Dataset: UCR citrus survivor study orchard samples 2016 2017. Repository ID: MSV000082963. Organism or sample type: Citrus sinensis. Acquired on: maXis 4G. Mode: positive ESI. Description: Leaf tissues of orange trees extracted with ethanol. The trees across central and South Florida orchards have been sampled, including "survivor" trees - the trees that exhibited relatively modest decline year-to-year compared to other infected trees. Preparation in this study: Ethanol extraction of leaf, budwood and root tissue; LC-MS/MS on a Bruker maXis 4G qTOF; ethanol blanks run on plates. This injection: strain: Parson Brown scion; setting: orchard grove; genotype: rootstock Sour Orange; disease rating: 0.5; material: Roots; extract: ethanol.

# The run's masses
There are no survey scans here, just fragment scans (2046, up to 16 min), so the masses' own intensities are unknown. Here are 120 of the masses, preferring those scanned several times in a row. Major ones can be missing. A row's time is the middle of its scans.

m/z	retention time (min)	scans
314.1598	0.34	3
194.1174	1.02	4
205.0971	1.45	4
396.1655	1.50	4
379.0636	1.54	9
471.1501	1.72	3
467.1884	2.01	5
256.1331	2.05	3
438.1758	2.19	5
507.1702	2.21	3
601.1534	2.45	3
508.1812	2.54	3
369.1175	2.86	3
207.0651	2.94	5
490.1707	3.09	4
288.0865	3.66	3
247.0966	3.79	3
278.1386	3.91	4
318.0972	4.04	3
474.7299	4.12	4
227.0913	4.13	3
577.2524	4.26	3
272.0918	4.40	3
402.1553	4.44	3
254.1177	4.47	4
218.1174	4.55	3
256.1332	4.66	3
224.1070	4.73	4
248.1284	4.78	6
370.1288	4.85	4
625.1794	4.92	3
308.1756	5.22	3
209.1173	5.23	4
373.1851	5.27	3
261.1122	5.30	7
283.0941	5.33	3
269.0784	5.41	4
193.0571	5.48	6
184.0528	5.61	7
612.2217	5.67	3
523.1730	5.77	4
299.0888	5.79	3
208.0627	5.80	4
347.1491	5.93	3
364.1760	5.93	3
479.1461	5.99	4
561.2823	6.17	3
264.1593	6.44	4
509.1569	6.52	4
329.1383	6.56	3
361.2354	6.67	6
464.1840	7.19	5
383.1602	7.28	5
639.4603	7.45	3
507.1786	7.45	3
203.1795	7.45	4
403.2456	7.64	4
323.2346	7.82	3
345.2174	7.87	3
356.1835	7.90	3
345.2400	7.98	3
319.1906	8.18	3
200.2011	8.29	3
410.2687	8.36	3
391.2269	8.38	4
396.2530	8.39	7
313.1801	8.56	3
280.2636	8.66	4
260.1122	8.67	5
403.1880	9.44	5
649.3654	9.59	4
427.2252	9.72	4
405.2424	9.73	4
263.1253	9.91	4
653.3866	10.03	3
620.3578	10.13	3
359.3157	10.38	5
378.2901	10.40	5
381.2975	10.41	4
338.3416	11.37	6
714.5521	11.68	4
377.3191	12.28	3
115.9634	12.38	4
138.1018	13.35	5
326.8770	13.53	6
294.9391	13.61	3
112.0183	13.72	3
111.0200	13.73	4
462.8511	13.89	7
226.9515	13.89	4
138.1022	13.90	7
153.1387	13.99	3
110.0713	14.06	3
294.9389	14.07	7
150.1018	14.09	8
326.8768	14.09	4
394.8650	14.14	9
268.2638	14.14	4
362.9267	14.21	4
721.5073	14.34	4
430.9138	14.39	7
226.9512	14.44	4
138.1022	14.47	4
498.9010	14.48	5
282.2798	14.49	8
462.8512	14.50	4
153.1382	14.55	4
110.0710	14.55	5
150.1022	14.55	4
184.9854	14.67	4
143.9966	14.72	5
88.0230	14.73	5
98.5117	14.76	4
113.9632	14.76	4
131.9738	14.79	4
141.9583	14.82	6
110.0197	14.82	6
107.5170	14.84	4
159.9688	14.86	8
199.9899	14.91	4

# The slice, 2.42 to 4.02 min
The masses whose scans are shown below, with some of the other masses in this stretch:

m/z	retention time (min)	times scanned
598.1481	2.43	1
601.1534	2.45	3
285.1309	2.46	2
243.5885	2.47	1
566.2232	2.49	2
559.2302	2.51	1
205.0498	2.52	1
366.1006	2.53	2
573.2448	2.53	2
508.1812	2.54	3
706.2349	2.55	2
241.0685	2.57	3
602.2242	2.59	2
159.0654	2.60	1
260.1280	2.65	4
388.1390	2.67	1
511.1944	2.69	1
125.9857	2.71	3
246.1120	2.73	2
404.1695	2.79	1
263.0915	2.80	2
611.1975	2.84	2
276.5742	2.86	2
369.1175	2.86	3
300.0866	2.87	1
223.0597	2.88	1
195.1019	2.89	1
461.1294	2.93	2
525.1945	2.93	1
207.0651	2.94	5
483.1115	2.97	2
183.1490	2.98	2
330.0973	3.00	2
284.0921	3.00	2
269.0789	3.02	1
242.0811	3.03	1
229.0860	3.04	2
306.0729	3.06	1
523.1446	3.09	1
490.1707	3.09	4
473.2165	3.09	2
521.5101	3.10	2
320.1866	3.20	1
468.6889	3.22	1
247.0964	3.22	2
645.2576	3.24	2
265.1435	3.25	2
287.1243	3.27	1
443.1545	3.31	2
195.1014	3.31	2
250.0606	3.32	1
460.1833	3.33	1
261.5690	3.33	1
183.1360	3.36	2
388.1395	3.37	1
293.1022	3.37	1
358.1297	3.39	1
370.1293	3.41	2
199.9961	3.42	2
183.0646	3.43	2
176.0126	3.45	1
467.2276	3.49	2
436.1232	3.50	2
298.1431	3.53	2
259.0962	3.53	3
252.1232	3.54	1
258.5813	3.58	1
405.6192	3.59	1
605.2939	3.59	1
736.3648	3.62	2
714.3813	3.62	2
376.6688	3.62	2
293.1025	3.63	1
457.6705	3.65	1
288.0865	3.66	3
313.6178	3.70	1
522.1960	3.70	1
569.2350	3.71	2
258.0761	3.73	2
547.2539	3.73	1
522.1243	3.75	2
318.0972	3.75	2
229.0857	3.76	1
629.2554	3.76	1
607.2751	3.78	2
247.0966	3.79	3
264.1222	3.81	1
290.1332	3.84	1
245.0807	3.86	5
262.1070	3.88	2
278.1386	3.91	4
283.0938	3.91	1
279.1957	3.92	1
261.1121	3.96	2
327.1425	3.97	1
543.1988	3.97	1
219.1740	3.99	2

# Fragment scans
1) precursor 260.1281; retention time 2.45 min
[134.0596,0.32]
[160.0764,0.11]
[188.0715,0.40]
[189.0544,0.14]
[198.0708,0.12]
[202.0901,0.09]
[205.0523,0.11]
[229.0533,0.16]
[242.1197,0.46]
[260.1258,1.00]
Ion C15H18NO3+, likely [M+H]+ of C15H17NO3; structure open.

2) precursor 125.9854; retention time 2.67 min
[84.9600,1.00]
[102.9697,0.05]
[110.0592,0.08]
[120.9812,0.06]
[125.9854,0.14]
Probably not a sample metabolite as such: calcium adduct ion, CaC3H4NO2+.

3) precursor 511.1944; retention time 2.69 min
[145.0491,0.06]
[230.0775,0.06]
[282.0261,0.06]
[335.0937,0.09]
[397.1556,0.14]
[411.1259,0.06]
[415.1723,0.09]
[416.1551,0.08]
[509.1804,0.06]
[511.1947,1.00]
Best ion formula, uncertain: C26H32NaO9+. A better scan would help confirm this.

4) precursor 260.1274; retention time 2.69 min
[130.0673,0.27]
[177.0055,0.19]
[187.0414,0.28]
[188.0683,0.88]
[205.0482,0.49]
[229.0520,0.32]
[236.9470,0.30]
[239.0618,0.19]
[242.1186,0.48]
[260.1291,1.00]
Ion C15H18NO3+, likely [M+H]+ of C15H17NO3; structure open.

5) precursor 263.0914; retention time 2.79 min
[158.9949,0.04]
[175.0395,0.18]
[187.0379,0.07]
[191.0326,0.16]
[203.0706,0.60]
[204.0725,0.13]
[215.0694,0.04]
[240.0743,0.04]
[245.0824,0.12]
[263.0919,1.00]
Ion C14H15O5+, likely [M+H]+ of C14H14O5; structure open. Class: Coumarins and derivatives.
Assigned peaks: 175.0395: C10H7O3+; 187.0379: C11H7O3+; 191.0326: C10H7O4+; 203.0706: C12H11O3+; 215.0694: C13H11O3+; 245.0824: C14H13O4+; 263.0919: C14H15O5+ (precursor)

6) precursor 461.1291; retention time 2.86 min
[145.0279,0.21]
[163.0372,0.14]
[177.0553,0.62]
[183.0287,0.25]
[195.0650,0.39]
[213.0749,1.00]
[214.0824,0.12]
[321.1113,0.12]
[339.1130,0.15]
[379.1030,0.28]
Best ion formula, uncertain: C19H25O13+.
Assigned peaks: 145.0279: C9H5O2+; 177.0553: C10H9O3+; 183.0287: C8H7O5+; 195.0650: C10H11O4+; 213.0749: C10H13O5+; 379.1030: C18H19O9+

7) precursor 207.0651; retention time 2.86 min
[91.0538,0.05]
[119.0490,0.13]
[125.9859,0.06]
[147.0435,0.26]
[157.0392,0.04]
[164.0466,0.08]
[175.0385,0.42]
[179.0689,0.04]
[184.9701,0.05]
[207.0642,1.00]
Ion formula C11H11O4+; adduct and structure open. Class: Cinnamic acids and derivatives.
Assigned peaks: 91.0538: C7H7+; 119.0490: C8H7O+; 147.0435: C9H7O2+; 175.0385: C10H7O3+; 179.0689: C10H11O3+; 207.0642: C11H11O4+ (precursor)

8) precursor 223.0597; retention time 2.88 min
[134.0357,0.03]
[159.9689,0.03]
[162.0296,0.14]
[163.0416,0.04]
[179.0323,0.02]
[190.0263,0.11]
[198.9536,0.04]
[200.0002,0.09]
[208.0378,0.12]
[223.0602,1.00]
Ion formula C11H11O5+; adduct and structure open.
Assigned peaks: 179.0323: C9H7O4+; 223.0602: C11H11O5+ (precursor)
Structure candidates for C11H10O5 [M+H]+, most likely first: 10% Fraxidin, COc1cc2ccc(=O)oc2c(O)c1OC; 6% Isofraxidin, COc1cc2ccc(=O)oc2c(OC)c1O; 4% Leptodactylone, COc1cc(OC)c2ccc(=O)oc2c1O; 3% 7-hydroxy-3,8-dimethoxychromen-2-one, COc1cc2ccc(O)c(OC)c2oc1=O; 77% not listed

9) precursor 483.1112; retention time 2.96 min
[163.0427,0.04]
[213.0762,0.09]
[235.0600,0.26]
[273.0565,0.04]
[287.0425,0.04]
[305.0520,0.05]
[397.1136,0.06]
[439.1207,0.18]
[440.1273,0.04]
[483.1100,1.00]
Ion C19H24NaO13+, likely [M+Na]+ of C19H24O13; structure open. This ion alone may not settle the call.
Assigned peaks: 213.0762: C10H13O5+; 235.0600: C12H11O5+; 273.0565: C9H14NaO8+; 305.0520: C11H13O10+; 397.1136: C18H21O10+; 439.1207: C18H24NaO11+; 483.1100: C19H24NaO13+ (precursor)

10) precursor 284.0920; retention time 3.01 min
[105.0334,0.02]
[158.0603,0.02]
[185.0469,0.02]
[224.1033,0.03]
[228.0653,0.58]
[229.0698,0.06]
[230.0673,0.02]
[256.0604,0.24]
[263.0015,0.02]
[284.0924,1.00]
Ion formula C16H14NO4+; adduct and structure open.
Assigned peaks: 228.0653: C13H10NO3+; 256.0604: C14H10NO4+; 284.0924: C16H14NO4+ (precursor)

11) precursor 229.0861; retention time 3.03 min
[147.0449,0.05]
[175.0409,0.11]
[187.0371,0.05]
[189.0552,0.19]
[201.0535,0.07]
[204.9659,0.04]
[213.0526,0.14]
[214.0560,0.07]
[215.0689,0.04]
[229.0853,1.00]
Ion formula C14H13O3+; adduct and structure open. Class: Coumarins and derivatives.
Assigned peaks: 147.0449: C9H7O2+; 187.0371: C11H7O3+; 189.0552: C11H9O3+; 201.0535: C12H9O3+; 213.0526: C13H9O3+; 215.0689: C13H11O3+; 229.0853: C14H13O3+ (precursor)
Structure candidates, most likely first: 10% Marmesin, CC(C)(O)C1Cc2cc3ccc(=O)oc3cc2O1 as [M+H-H2O]+; 9% 2-prop-1-en-2-yl-2,3-dihydrofuro[2,3-g]chromen-6-one, C=C(C)C1Cc2cc3oc(=O)ccc3cc2O1 as [M+H]+; 81% not listed

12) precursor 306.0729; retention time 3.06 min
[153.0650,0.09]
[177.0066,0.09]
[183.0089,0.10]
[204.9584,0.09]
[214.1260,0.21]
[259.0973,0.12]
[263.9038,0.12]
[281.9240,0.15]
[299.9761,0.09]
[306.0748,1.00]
Ion formula C16H13NNaO4+; adduct and structure open. This ion alone may not settle the call.

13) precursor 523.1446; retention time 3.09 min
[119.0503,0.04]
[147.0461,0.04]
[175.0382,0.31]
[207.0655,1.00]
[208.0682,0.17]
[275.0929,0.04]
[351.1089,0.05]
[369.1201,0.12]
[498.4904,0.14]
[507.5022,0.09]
Ion C24H27O13+, likely [M+H]+ of C24H26O13; structure open. Class: Organooxygen compounds.
Assigned peaks: 175.0382: C10H7O3+; 207.0655: C11H11O4+; 351.1089: C17H19O8+; 369.1201: C17H21O9+

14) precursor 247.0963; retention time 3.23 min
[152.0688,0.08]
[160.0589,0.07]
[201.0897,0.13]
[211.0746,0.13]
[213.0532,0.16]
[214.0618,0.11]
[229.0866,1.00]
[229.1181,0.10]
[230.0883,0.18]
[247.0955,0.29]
Ion formula C14H15O4+; adduct and structure open.
Assigned peaks: 201.0897: C13H13O2+; 211.0746: C14H11O2+; 213.0532: C13H9O3+; 229.0866: C14H13O3+; 247.0955: C14H15O4+ (precursor)

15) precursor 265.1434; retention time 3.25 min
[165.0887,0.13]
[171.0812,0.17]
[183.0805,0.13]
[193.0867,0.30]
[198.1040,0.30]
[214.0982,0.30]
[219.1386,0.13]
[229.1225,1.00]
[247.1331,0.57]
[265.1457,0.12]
Ion formula C15H21O4+; adduct and structure open.
Assigned peaks: 171.0812: C12H11O+; 183.0805: C13H11O+; 193.0867: C11H13O3+; 219.1386: C14H19O2+; 229.1225: C15H17O2+; 247.1331: C15H19O3+; 265.1457: C15H21O4+ (precursor)

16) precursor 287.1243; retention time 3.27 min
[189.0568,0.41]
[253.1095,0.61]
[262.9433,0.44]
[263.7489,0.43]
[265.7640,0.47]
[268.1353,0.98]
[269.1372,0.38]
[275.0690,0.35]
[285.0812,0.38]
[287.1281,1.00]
Ion formula C15H20NaO4+; adduct and structure open. This ion alone may not settle the call. Much of the strong signal is not assigned to this ion.

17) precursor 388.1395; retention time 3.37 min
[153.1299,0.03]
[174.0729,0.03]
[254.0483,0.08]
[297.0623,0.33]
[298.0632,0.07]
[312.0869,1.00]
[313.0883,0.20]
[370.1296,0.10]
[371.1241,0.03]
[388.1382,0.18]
Ion C20H22NO7+, likely [M+H]+ of C20H21NO7; structure open.
Assigned peaks: 312.0869: C17H14NO5+; 370.1296: C20H20NO6+; 388.1382: C20H22NO7+ (precursor)

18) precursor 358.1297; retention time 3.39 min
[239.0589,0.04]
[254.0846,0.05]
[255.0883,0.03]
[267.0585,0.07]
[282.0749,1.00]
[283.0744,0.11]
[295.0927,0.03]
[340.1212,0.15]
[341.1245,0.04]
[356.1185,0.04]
No formula scored well. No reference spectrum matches.

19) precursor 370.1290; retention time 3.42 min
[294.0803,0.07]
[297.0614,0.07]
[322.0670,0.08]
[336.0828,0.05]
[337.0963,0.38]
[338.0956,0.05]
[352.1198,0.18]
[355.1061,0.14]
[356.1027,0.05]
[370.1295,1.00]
Best ion formula, uncertain: C20H20NO6+.
Assigned peaks: 352.1198: C20H18NO5+; 370.1295: C20H20NO6+ (precursor)

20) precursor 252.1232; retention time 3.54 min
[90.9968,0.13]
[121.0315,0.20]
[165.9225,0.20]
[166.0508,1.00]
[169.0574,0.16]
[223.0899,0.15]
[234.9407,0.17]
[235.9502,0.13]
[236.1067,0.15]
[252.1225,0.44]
Ion formula C13H18NO4+; adduct and structure open. A better scan would help confirm this.

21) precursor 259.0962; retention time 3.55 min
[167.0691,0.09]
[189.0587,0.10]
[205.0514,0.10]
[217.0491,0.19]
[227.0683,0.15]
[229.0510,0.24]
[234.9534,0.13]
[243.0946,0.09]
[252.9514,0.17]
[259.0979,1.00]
Ion formula C15H15O4+; adduct and structure open.

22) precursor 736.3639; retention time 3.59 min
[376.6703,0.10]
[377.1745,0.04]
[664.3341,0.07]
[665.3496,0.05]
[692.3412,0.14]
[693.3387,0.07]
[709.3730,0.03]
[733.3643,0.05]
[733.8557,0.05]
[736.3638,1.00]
Ion C35H51N7NaO9+, likely [M+Na]+ of C35H51N7O9; structure open.

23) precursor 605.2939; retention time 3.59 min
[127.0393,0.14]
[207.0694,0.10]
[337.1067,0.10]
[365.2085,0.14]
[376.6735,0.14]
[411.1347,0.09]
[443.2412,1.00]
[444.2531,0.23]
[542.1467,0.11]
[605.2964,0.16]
Best ion formula, uncertain: C32H45O11+. A better scan would help confirm this.
Assigned peaks: 127.0393: C6H7O3+; 365.2085: C24H29O3+; 443.2412: C26H35O6+; 605.2964: C32H45O11+ (precursor)
Structure candidates for C32H44O11 [M+H]+, most likely first: 14% CC(=O)OC1C(c2ccc(=O)oc2)C2(C)CCC3C(CCC4CC(OC5OC(CO)C(O)C(O)C5O)CCC43C)C23OC13; 4% CC(=O)OC1CC2(O)C3CCC4=CC(OC5OC(CO)C(O)C(O)C5O)CCC4(C)C3CCC2(C)C1c1ccc(=O)oc1; 82% not listed

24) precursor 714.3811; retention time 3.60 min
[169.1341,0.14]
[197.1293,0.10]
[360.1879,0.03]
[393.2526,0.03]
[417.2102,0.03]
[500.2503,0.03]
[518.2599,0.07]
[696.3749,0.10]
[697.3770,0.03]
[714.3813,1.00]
Elutes with scan 22, and the two masses fit one molecule, C35H51N7O9, as [M+Na]+ there and [M+H]+ here. So this ion is probably C35H52N7O9+.
Assigned peaks: 169.1341: C9H17N2O+; 197.1293: C10H17N2O2+; 360.1879: C14H26N5O6+; 500.2503: C25H34N5O6+; 696.3749: C35H50N7O8+; 714.3813: C35H52N7O9+ (precursor)
Structure candidates for C35H51N7O9 [M+H]+, most likely first: 21% CC(C)C1NC(=O)C2CCCN2C(=O)C(C(C)C)NC(=O)C2CCCN2C(=O)C(C(C)O)NC(=O)CNC(=O)C(Cc2ccc(O)cc2)NC1=O (in silico); 79% not listed

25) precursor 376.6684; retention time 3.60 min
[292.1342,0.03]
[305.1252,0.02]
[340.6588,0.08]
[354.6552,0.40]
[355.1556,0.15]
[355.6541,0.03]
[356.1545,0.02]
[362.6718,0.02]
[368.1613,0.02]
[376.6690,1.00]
Reads as inorganic or metal-containing ion. A better scan would help confirm this.

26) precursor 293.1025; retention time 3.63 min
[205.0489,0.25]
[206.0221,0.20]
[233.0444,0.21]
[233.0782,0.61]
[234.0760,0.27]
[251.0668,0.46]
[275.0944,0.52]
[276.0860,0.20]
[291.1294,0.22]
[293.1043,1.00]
Best ion formula, uncertain: C15H17O6+. Much of the strong signal is not assigned to this ion.

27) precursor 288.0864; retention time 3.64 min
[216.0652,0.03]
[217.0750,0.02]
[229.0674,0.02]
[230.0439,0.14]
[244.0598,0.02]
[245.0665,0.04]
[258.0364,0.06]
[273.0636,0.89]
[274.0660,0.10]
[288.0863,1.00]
Ion C15H14NO5+, likely [M+H]+ of C15H13NO5; structure open.
Assigned peaks: 230.0439: C12H8NO4+; 288.0863: C15H14NO5+ (precursor)

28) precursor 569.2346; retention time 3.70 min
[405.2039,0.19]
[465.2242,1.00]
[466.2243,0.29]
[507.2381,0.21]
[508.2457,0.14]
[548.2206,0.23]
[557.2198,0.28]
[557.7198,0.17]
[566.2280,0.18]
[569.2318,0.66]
Best ion formula, uncertain: C29H38NaO10+.
Assigned peaks: 507.2381: C28H36NaO7+; 569.2318: C29H38NaO10+ (precursor)

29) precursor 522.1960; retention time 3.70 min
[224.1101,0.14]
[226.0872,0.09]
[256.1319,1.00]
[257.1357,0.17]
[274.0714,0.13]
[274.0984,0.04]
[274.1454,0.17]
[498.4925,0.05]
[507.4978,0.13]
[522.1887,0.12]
Ion C25H32NO11+, likely [M+H]+ of C25H31NO11; structure open.
Assigned peaks: 226.0872: C14H12NO2+; 256.1319: C16H18NO2+; 274.0714: C14H12NO5+; 274.1454: C16H20NO3+
Structure candidates for C25H31NO11 [M+H]+, most likely first: 14% COc1c(C=CC(C)(C)OC2OC(COC(=O)CC(=O)O)C(O)C(O)C2O)c(=O)n(C)c2ccccc12 (in silico); 86% not listed

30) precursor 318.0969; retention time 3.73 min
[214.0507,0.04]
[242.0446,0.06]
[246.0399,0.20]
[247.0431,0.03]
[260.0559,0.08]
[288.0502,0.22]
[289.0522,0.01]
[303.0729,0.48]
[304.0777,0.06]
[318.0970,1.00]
Ion C16H16NO6+, likely [M+H]+ of C16H15NO6; structure open.
Assigned peaks: 214.0507: C12H8NO3+; 242.0446: C13H8NO4+; 246.0399: C12H8NO5+; 260.0559: C13H10NO5+; 288.0502: C14H10NO6+; 318.0970: C16H16NO6+ (precursor)

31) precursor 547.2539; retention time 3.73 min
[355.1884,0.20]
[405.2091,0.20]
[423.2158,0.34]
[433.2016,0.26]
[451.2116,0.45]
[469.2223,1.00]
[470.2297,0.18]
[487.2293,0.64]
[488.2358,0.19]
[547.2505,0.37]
Ion formula C29H39O10+; adduct and structure open.
Assigned peaks: 355.1884: C22H27O4+; 423.2158: C26H31O5+; 433.2016: C27H29O5+; 451.2116: C27H31O6+; 469.2223: C27H33O7+; 487.2293: C27H35O8+; 547.2505: C29H39O10+ (precursor)

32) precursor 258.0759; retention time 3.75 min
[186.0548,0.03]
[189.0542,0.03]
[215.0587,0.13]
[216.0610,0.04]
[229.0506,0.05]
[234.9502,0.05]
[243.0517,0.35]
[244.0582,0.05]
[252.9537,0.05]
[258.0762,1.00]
Ion C14H12NO4+, likely [M+H]+ of C14H11NO4; structure open.
Assigned peaks: 186.0548: C11H8NO2+; 189.0542: C11H9O3+; 229.0506: C13H9O4+; 244.0582: C13H10NO4+; 258.0762: C14H12NO4+ (precursor)
Structure candidates for C14H11NO4 [M+H]+, most likely first: 15% 1,7-dihydroxy-3-methoxy-10H-acridin-9-one, COc1cc(O)c2c(=O)c3cc(O)ccc3[nH]c2c1; 7% 1,3,5-Trihydroxy-10-methylacridone, Cn1c2cc(O)cc(O)c2c(=O)c2cccc(O)c21; 5% 3,8-dihydroxy-1-methoxy-10H-acridin-9-one, COc1cc(O)cc2[nH]c3cccc(O)c3c(=O)c12; 4% 1,3-dihydroxy-8-methoxy-10H-acridin-9-one, COc1cccc2[nH]c3cc(O)cc(O)c3c(=O)c12; 69% not listed

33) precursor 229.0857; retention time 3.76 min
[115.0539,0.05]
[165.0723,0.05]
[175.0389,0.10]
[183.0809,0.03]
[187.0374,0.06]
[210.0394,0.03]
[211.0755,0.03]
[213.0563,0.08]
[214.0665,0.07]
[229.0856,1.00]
Ion formula C14H13O3+; adduct and structure open.

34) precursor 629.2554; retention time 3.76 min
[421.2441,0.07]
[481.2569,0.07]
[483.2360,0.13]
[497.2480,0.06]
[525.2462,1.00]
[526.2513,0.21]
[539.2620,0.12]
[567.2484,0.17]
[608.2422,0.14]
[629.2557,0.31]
Ion C31H42NaO12+, likely [M+Na]+ of C31H42O12; structure open.
Assigned peaks: 421.2441: C20H37O9+; 497.2480: C27H38NaO7+; 629.2557: C31H42NaO12+ (precursor)

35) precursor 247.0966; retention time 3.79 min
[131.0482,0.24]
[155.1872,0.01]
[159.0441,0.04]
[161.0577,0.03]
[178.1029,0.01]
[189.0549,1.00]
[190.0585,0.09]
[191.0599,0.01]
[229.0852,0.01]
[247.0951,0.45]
Tentatively 7-methoxy-8-(3-oxobutyl)chromen-2-one, COc1ccc2ccc(=O)oc2c1CCC(C)=O or a related isomer (C14H14O4, [M+H]+). Class: Coumarins and derivatives.
Assigned peaks: 131.0482: C9H7O+; 189.0549: C11H9O3+; 247.0951: C14H15O4+ (precursor)
Structure candidates for C14H14O4 [M+H]+, most likely first: 42% 7-methoxy-8-(3-oxobutyl)chromen-2-one, COc1ccc2ccc(=O)oc2c1CCC(C)=O; 58% not listed

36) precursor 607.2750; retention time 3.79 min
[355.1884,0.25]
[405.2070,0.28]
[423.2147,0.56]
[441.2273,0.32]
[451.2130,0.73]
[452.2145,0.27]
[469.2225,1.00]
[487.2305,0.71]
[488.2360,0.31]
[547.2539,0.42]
Appears at about the same time as scan 34, and together they fit one molecule, C31H42O12, as [M+Na]+ there and [M+H]+ here. So this ion is probably C31H43O12+.
Assigned peaks: 355.1884: C22H27O4+; 423.2147: C26H31O5+; 441.2273: C26H33O6+; 451.2130: C20H35O11+; 469.2225: C27H33O7+; 487.2305: C27H35O8+; 547.2539: C29H39O10+

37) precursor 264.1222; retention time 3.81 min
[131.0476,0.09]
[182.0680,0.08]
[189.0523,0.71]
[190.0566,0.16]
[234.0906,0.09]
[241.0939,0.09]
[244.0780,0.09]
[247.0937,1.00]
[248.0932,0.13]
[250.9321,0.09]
Elutes with scan 35, and together they fit one molecule, C14H14O4, as [M+H]+ there and [M+NH4]+ here. So this ion is probably C14H18NO4+.

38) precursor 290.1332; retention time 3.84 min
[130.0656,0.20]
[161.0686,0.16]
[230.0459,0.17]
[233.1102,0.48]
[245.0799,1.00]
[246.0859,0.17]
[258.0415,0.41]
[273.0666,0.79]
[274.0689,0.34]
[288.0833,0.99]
Low-mass fragments fit 130.0656 C9H8N+. Commonly read as 130.0656 (indole methylene), though other structures fit. No formula scored well. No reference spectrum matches.

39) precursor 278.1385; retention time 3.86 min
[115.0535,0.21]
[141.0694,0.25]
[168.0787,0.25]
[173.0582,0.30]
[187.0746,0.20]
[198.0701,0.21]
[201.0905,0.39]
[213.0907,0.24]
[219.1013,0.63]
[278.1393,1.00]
Ion formula C15H20NO4+; adduct and structure open.
Assigned peaks: 115.0535: C9H7+; 141.0694: C11H9+; 173.0582: C11H9O2+; 187.0746: C12H11O2+; 201.0905: C13H13O2+; 213.0907: C14H13O2+; 219.1013: C13H15O3+; 278.1393: C15H20NO4+ (precursor)

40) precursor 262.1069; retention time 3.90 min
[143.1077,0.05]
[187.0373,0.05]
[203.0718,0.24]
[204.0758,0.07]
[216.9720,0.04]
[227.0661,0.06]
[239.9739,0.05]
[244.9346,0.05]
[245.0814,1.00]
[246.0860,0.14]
Best ion formula, uncertain: C14H16NO4+. This ion alone may not settle the call.
Assigned peaks: 187.0373: C11H7O3+; 245.0814: C14H13O4+

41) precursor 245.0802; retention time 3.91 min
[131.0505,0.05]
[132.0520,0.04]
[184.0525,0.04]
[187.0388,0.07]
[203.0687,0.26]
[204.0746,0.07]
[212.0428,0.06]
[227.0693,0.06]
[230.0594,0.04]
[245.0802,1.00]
Ion formula C14H13O4+; adduct and structure open. A better scan would help confirm this.
Assigned peaks: 187.0388: C11H7O3+; 203.0687: C12H11O3+; 227.0693: C14H11O3+; 245.0802: C14H13O4+ (precursor)
Structure candidates, most likely first: 11% Khellactone, CC1(C)Oc2ccc3ccc(=O)oc3c2C(O)C1O as [M+H-H2O]+; 11% Suberenone, COc1cc2oc(=O)ccc2cc1C=CC(C)=O as [M+H]+; 10% 7-methoxy-8-[(E)-3-oxobut-1-enyl]chromen-2-one, COc1ccc2ccc(=O)oc2c1C=CC(C)=O as [M+H]+; 68% not listed

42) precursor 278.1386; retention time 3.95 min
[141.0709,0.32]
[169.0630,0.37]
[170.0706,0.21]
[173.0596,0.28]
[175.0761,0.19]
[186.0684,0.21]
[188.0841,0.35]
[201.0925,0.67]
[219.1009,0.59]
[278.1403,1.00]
Ion formula C15H20NO4+; adduct and structure open.
Assigned peaks: 141.0709: C11H9+; 169.0630: C12H9O+; 173.0596: C11H9O2+; 175.0761: C11H11O2+; 201.0925: C13H13O2+; 219.1009: C13H15O3+; 278.1403: C15H20NO4+ (precursor)

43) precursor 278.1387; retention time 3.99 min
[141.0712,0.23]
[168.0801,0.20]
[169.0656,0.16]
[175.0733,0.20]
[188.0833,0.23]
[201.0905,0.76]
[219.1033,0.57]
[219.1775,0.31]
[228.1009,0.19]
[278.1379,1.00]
Ion formula C15H20NO4+; adduct and structure open.
Assigned peaks: 168.0801: C12H10N+; 169.0656: C12H9O+; 201.0905: C13H13O2+; 228.1009: C14H14NO2+; 278.1379: C15H20NO4+ (precursor)

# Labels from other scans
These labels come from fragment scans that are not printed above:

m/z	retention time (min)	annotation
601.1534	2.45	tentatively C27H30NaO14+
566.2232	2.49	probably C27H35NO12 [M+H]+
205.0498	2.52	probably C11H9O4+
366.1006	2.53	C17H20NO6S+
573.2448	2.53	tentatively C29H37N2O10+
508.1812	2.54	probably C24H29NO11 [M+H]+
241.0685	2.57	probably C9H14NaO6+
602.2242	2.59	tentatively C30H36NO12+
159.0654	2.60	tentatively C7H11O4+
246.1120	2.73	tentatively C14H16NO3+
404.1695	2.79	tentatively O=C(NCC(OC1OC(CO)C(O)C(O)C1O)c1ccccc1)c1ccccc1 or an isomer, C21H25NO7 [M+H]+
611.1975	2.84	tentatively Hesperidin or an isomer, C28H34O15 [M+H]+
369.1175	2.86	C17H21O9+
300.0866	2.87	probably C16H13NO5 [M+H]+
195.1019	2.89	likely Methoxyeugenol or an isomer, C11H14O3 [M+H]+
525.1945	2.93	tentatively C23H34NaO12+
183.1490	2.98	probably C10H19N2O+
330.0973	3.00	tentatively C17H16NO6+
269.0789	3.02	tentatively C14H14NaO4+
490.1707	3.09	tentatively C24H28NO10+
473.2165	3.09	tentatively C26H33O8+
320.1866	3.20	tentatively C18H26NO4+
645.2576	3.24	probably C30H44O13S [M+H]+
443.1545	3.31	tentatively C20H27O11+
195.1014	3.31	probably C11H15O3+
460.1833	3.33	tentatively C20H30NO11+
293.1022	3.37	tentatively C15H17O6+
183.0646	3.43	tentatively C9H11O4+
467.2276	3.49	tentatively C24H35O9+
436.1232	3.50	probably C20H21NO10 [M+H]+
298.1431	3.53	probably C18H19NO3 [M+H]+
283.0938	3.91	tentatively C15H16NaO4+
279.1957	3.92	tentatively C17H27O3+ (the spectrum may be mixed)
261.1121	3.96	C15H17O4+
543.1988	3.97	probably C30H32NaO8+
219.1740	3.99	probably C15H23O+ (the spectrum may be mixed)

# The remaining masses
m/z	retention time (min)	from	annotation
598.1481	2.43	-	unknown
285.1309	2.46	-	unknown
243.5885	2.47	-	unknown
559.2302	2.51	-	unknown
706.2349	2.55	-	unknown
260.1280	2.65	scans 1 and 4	probably C15H17NO3 [M+H]+
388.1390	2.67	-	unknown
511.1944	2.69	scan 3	tentatively C26H32NaO9+
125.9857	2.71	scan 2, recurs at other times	probably a calcium adduct ion (perhaps background, or a peak's tail)
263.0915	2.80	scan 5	probably C14H14O5 [M+H]+
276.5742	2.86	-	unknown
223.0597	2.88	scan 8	C11H11O5+
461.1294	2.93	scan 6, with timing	probably [M+H]+ of the molecule that gives 483.1115 (C19H24O13)
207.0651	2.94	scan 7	C11H11O4+
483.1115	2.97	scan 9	probably C19H24O13 [M+Na]+
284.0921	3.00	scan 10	C16H14NO4+
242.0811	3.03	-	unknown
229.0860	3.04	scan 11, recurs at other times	C14H13O3+ (perhaps background, or a peak's tail)
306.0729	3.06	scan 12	probably C16H13NNaO4+
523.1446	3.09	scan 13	probably C24H26O13 [M+H]+
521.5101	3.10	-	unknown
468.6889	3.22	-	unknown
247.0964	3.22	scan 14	C14H15O4+
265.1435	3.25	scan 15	C15H21O4+
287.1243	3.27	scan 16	probably C15H20NaO4+ (the spectrum may be mixed)
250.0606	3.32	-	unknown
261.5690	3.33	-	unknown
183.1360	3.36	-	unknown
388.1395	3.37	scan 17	probably C20H21NO7 [M+H]+
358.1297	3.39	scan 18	unknown
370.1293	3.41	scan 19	tentatively C20H20NO6+
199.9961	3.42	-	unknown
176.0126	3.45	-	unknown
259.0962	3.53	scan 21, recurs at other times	probably C15H15O4+ (perhaps background, or a peak's tail)
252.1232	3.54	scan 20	probably C13H18NO4+
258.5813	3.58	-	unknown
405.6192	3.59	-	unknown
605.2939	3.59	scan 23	tentatively C32H45O11+
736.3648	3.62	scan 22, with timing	probably [M+Na]+ of the molecule that gives 714.3813 (C35H51N7O9)
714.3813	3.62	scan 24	probably C35H51N7O9 [M+H]+
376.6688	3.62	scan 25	probably an inorganic or metal-containing ion
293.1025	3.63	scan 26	tentatively C15H17O6+ (the spectrum may be mixed)
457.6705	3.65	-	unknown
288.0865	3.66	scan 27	probably C15H13NO5 [M+H]+
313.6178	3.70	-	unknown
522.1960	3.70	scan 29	probably C25H31NO11 [M+H]+
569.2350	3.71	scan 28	tentatively C29H38NaO10+
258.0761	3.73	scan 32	probably C14H11NO4 [M+H]+
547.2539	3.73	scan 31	C29H39O10+
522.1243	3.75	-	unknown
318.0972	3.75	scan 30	probably C16H15NO6 [M+H]+
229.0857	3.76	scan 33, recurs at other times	probably C14H13O3+ (perhaps background, or a peak's tail)
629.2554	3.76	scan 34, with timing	probably [M+Na]+ of the molecule that gives 607.2751 (C31H42O12)
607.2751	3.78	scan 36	probably C31H42O12 [M+H]+
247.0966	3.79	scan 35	tentatively 7-methoxy-8-(3-oxobutyl)chromen-2-one or an isomer, C14H14O4 [M+H]+
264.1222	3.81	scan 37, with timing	probably [M+NH4]+ of the molecule that gives 247.0966 (tentatively 7-methoxy-8-(3-oxobutyl)chromen-2-one or an isomer)
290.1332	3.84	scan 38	unknown
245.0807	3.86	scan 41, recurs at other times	probably C14H13O4+ (perhaps background, or a peak's tail)
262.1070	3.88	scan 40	tentatively C14H16NO4+
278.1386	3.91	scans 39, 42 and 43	C15H20NO4+
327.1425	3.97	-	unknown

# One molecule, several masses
- At 2.97 min, 2 masses probably come from one molecule, C19H24O13: 483.1115 [M+Na]+ and 461.1294 [M+H]+.
- At 3.62 min, 2 masses probably come from one molecule, C35H51N7O9: 714.3813 [M+H]+ and 736.3648 [M+Na]+.
- At 3.78 min, 2 masses probably come from one molecule, C31H42O12: 607.2751 [M+H]+ and 629.2554 [M+Na]+.
- At 3.79 min, 2 masses probably come from one molecule, tentatively 7-methoxy-8-(3-oxobutyl)chromen-2-one or an isomer (C14H14O4): 247.0966 [M+H]+ and 264.1222 [M+NH4]+.